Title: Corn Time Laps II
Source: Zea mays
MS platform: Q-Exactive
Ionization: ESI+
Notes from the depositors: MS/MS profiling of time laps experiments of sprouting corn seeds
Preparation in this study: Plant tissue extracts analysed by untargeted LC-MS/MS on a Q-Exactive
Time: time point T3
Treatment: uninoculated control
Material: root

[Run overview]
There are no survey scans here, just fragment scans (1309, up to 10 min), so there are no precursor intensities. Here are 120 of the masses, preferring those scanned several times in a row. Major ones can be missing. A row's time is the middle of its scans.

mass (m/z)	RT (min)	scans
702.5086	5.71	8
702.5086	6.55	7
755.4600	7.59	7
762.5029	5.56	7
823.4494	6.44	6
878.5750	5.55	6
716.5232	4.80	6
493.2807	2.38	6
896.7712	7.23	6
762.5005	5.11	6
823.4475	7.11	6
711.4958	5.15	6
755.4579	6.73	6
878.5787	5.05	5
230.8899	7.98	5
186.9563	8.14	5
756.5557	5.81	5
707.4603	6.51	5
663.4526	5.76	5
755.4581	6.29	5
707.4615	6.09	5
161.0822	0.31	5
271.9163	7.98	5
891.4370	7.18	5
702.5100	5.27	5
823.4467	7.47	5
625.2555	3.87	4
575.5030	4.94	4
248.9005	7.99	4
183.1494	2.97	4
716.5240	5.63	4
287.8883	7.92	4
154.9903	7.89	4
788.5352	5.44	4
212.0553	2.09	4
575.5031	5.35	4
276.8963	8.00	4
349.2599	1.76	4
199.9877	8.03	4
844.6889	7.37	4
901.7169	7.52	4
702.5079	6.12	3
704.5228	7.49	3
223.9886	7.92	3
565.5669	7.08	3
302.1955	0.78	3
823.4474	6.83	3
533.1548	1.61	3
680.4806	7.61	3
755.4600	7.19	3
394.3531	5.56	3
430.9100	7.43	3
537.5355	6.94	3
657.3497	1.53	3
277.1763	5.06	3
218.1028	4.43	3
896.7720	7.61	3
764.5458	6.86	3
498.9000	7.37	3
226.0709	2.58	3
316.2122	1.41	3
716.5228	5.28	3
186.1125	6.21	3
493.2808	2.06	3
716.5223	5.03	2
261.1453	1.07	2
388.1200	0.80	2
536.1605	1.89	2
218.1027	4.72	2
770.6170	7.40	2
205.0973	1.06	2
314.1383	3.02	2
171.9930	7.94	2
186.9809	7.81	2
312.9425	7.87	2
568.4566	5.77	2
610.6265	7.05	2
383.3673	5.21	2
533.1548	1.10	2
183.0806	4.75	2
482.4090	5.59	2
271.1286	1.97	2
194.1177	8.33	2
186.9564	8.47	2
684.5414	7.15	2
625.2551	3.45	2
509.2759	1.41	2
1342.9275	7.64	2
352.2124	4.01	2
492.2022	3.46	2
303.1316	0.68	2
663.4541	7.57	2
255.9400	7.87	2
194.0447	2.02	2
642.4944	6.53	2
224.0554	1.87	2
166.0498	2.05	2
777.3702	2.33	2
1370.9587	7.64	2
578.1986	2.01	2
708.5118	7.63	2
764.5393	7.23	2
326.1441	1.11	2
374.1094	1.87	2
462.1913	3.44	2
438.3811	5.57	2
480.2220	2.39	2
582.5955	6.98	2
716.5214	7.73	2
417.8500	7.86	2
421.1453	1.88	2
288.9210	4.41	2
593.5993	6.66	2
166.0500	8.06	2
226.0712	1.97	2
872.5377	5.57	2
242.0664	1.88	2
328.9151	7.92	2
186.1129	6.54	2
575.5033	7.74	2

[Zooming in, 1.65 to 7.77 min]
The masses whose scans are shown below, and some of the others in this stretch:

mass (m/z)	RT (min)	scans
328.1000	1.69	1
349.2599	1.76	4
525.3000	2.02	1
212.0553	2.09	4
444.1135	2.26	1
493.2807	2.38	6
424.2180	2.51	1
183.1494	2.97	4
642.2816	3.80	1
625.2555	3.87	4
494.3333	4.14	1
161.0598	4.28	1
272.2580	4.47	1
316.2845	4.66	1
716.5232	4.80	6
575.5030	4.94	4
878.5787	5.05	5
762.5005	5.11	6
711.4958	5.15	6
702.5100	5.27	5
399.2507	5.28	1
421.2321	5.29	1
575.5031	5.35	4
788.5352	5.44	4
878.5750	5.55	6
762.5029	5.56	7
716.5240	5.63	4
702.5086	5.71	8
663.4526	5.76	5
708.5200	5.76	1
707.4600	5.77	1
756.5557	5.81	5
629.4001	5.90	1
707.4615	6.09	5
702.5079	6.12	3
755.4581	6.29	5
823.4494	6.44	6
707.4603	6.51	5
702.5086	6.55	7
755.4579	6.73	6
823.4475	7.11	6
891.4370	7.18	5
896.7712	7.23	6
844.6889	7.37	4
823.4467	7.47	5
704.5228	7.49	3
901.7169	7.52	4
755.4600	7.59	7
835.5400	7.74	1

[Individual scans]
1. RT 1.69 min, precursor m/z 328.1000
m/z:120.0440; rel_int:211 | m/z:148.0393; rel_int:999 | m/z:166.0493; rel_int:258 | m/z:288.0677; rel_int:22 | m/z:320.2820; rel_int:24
Formula candidates: C18H18NO3S+, score 0.73; C12H19NNaO8+, score 0.27. If right, neutral C18H17NO3S, [M+H]+. Under C18H18NO3S+: peaks explained: 166.0493 C8H8NO3+, 148.0393 C8H6NO2+, 120.0440 C7H6NO+.

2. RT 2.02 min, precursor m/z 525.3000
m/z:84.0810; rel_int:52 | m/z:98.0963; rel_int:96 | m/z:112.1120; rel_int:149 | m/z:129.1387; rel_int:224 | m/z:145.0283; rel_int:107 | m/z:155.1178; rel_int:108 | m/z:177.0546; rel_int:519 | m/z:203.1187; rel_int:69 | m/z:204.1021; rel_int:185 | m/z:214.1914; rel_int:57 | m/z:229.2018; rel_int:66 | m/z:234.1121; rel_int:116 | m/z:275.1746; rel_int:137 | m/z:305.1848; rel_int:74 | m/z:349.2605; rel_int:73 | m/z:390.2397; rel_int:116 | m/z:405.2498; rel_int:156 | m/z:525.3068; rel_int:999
Small ions: 129.1387 C7H17N2+, 112.1120 C7H14N+, 98.0963 C6H12N+, 84.0810 C5H10N+.

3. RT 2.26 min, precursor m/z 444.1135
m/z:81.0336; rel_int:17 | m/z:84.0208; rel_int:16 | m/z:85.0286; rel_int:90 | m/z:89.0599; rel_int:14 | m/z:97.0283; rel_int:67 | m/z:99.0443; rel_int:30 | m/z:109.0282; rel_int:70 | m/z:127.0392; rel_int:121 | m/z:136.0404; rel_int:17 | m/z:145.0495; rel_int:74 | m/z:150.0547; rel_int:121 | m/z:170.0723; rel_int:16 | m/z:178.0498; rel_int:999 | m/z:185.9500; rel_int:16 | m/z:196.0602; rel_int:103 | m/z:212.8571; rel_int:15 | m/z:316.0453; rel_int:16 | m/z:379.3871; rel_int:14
Composition C18H22NO12+; not identified further. Likely class: Organooxygen compounds.
Peak formulas, by exact mass:
- 85.0286 C4H5O2+
- 97.0283 C5H5O2+
- 109.0282 C6H5O2+
- 127.0392 C6H7O3+
- 145.0495 C6H9O4+
- 150.0547 C8H8NO2+
- 178.0498 C9H8NO3+
- 196.0602 C9H10NO4+

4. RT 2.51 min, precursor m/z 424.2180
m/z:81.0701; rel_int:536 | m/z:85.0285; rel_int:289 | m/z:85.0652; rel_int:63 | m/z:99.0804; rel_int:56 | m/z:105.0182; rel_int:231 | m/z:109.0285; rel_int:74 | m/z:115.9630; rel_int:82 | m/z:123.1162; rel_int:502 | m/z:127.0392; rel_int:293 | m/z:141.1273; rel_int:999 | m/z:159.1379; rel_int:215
C18H34NO10+; most likely C18H30O10 as [M+NH4]+. No structure assigned.
Peak formulas, by exact mass:
- 81.0701 C6H9+
- 85.0285 C4H5O2+
- 85.0652 C5H9O+
- 99.0804 C6H11O+
- 105.0182 C3H5O4+
- 109.0285 C6H5O2+
- 123.1162 C9H15+
- 127.0392 C6H7O3+
- 141.1273 C9H17O+
- 159.1379 C9H19O2+

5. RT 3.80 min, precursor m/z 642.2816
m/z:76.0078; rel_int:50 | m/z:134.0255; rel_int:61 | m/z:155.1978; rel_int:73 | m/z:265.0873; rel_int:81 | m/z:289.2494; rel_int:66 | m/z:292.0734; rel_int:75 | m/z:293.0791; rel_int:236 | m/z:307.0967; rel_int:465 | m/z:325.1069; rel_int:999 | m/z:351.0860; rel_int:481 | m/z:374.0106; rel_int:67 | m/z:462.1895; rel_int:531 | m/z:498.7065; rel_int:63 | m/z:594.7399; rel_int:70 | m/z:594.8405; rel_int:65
Composition C36H40N3O8+; not identified further. Likely class: 2-arylbenzofuran flavonoids.
Peak formulas, by exact mass:
- 265.0873 C17H13O3+
- 293.0791 C16H11N3O3+•
- 307.0967 C19H15O4+
- 325.1069 C19H17O5+
- 351.0860 C20H15O6+

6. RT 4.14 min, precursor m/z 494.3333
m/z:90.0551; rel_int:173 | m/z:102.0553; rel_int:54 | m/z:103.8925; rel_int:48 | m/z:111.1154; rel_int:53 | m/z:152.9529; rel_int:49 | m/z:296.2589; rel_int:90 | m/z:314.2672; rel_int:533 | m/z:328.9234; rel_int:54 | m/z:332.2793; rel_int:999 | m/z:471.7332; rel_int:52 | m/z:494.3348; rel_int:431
C24H48NO9+; most likely C24H47NO9 as [M+H]+. No structure assigned.
Peak formulas, by exact mass:
- 90.0551 C3H8NO2+
- 102.0553 C4H8NO2+
- 296.2589 C18H34NO2+ loss of C6H14O7
- 332.2793 C18H38NO4+ loss of C6H10O5
- 494.3348 C24H48NO9+ precursor

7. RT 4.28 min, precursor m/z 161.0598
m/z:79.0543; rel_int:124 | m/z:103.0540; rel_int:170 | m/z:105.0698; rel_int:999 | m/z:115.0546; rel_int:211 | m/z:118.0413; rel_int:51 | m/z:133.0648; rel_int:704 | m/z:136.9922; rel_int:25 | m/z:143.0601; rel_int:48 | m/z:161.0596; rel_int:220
Composition C10H9O2+; not identified further.
Peak formulas, by exact mass:
- 79.0543 C6H7+ loss of C4H2O2
- 103.0540 C8H7+ loss of C2H2O2
- 105.0698 C8H9+ loss of C2O2
- 115.0546 C9H7+ loss of CH2O2
- 133.0648 C9H9O+ loss of CO
- 161.0596 C10H9O2+ precursor

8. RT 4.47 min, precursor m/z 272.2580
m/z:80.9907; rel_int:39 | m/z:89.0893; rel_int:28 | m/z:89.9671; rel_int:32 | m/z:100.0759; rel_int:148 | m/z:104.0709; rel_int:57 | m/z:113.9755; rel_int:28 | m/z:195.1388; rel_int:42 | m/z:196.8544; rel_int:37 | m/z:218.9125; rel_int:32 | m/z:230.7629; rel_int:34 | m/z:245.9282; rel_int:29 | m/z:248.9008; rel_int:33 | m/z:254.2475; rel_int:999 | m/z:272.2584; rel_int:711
Composition C16H34NO2+; not identified further. A better scan would help confirm this.
Peak formulas, by exact mass:
- 100.0759 C5H10NO+ loss of C11H24O
- 104.0709 C4H10NO2+ loss of C12H24
- 254.2475 C16H32NO+ loss of H2O
- 272.2584 C16H34NO2+ precursor

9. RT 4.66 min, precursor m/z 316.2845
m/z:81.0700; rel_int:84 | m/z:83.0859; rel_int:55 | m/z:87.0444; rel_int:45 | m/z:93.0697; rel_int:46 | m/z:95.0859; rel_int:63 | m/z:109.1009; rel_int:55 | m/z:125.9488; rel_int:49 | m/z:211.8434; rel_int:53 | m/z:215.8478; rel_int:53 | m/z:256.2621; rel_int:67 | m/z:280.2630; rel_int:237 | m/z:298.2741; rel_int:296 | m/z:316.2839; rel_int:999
C18H38NO3+; most likely C18H37NO3 as [M+H]+. No structure assigned.
Candidates for C18H37NO3 [M+H]+, with the chance of each:
- Prosopine, CC(O)CCCCCCCCCCC1CCC(O)C(CO)N1 (16%)
- not listed (84%)
Peak formulas, by exact mass:
- 81.0700 C6H9+
- 83.0859 C6H11+
- 87.0444 C4H7O2+
- 93.0697 C7H9+
- 95.0859 C7H11+
- 109.1009 C8H13+
- 280.2630 C18H34NO+ loss of 2 H2O
- 298.2741 C18H36NO2+ loss of H2O
- 316.2839 C18H38NO3+ precursor

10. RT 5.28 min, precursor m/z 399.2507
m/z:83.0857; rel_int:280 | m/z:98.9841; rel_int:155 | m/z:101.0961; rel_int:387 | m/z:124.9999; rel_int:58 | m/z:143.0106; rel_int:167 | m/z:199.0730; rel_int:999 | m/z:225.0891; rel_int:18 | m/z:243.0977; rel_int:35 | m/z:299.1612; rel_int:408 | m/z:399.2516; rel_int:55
Neutral formula C18H39O7P ([M+H]+); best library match Tri(butoxyethyl)phosphate, SMILES CCCCOCCOP(=O)(OCCOCCCC)OCCOCCCC. Regioisomers cannot be ruled out by MS2. Belongs to Organic acids and derivatives / Organic phosphoric acids and derivatives.
Peak formulas, by exact mass:
- 83.0857 C6H11+
- 98.9841 H4O4P+
- 101.0961 C6H13O+ from *CCOCCCC
- 124.9999 C2H6O4P+
- 143.0106 C2H8O5P+
- 199.0730 C6H16O5P+
- 225.0891 C8H18O5P+ loss of C10H22O2
- 299.1612 C12H28O6P+ from *OP(=O)(OCCOCCCC)OCCOCCCC
- 399.2516 C18H40O7P+ precursor

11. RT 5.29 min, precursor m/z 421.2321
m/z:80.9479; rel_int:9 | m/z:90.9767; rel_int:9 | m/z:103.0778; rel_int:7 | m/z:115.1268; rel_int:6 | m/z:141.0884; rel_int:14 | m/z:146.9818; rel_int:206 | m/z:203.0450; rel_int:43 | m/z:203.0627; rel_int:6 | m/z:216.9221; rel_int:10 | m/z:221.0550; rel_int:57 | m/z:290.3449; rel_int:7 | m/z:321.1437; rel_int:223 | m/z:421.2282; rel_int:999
Elutes with scan 10, and the two masses fit one molecule, C18H39O7P, as [M+H]+ there and [M+Na]+ here. C18H39O7P, seen as [M+Na]+. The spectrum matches Tri(butoxyethyl)phosphate, CCCCOCCOP(=O)(OCCOCCCC)OCCOCCCC (MSI level 2). Isomers are not excluded. (Organic acids and derivatives > Organic phosphoric acids and derivatives).
Peak formulas, by exact mass:
- 141.0884 C6H14NaO2+
- 146.9818 C2H5NaO4P+
- 203.0450 C6H13NaO4P+
- 221.0550 C6H15NaO5P+
- 321.1437 C12H27NaO6P+ loss of C6H12O
- 421.2282 C18H39NaO7P+ precursor

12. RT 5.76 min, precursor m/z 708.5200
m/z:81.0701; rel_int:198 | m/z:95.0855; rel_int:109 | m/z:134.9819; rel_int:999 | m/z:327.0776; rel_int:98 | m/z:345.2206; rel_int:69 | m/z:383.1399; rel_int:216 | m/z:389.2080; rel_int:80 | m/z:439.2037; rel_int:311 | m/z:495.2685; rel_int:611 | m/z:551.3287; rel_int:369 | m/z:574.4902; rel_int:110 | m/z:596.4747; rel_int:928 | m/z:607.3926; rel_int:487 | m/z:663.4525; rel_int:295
Small ions: 95.0855 C7H11+, 81.0701 C6H9+.

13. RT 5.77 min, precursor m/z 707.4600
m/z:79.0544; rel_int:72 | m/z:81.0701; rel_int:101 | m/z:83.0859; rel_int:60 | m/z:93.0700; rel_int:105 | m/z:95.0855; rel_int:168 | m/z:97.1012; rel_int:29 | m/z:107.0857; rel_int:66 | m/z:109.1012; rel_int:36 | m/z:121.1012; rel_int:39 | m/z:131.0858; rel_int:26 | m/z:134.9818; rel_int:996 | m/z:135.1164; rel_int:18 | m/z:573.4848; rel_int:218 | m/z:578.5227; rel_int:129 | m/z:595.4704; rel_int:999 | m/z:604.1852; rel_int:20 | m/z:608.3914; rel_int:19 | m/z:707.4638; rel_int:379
C38H69NaO8P+; most likely C38H69O8P as [M+Na]+. No structure assigned. Likely class: Glycerophospholipids.
Peak formulas, by exact mass:
- 79.0544 C6H7+
- 81.0701 C6H9+
- 83.0859 C6H11+
- 93.0700 C7H9+
- 95.0855 C7H11+
- 107.0857 C8H11+
- 134.9818 CH5NaO4P+
- 707.4638 C38H69NaO8P+ precursor

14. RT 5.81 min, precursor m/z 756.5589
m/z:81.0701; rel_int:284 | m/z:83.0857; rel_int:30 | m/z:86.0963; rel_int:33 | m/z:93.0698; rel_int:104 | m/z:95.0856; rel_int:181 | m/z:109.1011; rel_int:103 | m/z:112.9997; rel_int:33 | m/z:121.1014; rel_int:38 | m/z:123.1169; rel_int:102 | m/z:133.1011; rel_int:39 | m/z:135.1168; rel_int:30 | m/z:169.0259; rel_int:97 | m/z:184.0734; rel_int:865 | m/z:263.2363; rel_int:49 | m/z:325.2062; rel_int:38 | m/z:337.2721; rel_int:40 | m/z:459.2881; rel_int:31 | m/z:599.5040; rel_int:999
Composition C42H79NO8P+; not identified further. Likely class: Glycerophospholipids.
Peak formulas, by exact mass:
- 81.0701 C6H9+
- 93.0698 C7H9+
- 95.0856 C7H11+
- 109.1011 C8H13+
- 123.1169 C9H15+
- 169.0259 C4H10O5P+
- 184.0734 C5H15NO4P+
- 263.2363 C18H31O+
- 337.2721 C21H37O3+
- 599.5040 C39H67O4+

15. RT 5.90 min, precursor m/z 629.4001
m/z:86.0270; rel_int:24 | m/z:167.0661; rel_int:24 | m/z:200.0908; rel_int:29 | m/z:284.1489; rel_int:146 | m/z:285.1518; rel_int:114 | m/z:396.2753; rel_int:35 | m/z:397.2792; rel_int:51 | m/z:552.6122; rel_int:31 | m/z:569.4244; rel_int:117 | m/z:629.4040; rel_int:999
Best ion formula, uncertain: C35H58NaO8+. Another ion of the same compound would help confirm this.

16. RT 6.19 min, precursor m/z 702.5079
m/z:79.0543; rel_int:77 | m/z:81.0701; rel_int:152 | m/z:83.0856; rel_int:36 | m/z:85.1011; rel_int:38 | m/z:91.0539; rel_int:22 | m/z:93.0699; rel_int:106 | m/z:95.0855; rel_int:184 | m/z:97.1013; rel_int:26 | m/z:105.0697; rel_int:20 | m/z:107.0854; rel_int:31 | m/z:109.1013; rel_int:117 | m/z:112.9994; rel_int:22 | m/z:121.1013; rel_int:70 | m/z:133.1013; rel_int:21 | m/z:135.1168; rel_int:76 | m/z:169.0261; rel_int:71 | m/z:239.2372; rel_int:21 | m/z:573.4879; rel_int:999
Composition C38H73NO8P+; not identified further. Likely class: Glycerophospholipids.
Peak formulas, by exact mass:
- 79.0543 C6H7+
- 81.0701 C6H9+
- 93.0699 C7H9+
- 95.0855 C7H11+
- 109.1013 C8H13+
- 121.1013 C9H13+
- 135.1168 C10H15+
- 169.0261 C4H10O5P+
- 573.4879 C37H65O4+

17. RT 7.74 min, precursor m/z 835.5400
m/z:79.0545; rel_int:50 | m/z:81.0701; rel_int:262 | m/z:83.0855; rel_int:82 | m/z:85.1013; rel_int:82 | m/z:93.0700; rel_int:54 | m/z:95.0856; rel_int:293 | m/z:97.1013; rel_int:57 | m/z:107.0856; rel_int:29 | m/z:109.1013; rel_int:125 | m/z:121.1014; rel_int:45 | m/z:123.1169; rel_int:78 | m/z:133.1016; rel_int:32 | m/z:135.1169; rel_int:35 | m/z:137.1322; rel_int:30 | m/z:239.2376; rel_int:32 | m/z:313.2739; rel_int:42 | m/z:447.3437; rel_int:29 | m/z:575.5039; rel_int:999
Small ions: 123.1169 C9H15+, 109.1013 C8H13+, 97.1013 C7H13+, 95.0856 C7H11+, 93.0700 C7H9+, 85.1013 C6H13+, 83.0855 C6H11+, 81.0701 C6H9+.

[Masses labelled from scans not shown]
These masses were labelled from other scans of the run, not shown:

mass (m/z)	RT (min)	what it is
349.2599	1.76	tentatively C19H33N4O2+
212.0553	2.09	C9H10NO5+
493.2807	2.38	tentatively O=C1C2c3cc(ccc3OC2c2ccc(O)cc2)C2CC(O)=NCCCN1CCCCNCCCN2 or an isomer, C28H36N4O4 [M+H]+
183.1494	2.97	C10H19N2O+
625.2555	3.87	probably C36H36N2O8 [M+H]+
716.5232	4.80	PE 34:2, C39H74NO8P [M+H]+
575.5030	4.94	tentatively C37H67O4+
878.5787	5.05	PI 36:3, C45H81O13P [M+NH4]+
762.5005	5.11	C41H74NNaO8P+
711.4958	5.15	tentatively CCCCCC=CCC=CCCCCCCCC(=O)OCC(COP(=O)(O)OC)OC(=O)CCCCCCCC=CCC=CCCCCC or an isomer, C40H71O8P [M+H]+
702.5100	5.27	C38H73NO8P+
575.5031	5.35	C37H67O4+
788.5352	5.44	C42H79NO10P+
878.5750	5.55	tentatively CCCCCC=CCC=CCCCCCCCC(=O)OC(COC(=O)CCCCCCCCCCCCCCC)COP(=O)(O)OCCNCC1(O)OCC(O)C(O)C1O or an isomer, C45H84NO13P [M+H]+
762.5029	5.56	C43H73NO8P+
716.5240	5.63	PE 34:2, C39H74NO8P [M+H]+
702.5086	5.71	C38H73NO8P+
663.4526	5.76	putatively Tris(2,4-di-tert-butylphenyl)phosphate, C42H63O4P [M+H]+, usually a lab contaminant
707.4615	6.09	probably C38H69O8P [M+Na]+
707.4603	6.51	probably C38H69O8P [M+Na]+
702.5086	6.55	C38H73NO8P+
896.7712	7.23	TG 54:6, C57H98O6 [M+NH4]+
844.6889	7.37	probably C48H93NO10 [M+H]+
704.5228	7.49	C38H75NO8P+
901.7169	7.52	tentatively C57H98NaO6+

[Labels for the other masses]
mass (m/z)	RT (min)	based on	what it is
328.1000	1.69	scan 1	not assigned
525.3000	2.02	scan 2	not assigned
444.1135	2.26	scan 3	C18H22NO12+
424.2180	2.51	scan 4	probably C18H30O10 [M+NH4]+
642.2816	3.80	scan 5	C36H40N3O8+
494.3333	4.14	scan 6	probably C24H47NO9 [M+H]+
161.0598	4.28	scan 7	C10H9O2+
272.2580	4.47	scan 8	probably C16H34NO2+
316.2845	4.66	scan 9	probably C18H37NO3 [M+H]+
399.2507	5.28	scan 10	putatively Tri(butoxyethyl)phosphate, C18H39O7P [M+H]+, usually a lab contaminant
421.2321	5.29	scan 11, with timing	probably [M+Na]+ of the molecule that gives 399.2507 (putatively Tri(butoxyethyl)phosphate), usually a lab contaminant
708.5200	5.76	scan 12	not assigned
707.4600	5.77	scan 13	probably C38H69O8P [M+Na]+
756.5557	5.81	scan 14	C42H79NO8P+
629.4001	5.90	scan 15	tentatively C35H58NaO8+
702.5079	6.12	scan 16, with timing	probably [M+NH4]+ of the molecule that gives 707.4615 (C38H69O8P)
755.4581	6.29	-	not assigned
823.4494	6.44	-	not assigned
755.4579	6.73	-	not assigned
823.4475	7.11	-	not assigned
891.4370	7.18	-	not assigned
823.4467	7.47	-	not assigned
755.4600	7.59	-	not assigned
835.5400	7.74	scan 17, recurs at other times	not assigned (perhaps background, or a peak's tail)

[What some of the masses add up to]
- At 5.28 min, 2 masses probably come from one molecule, putatively Tri(butoxyethyl)phosphate (C18H39O7P), usually a lab contaminant: 399.2507 [M+H]+ and 421.2321 [M+Na]+.
- At 6.09 min, 2 masses probably come from one molecule, C38H69O8P: 707.4615 [M+Na]+ and 702.5079 [M+NH4]+.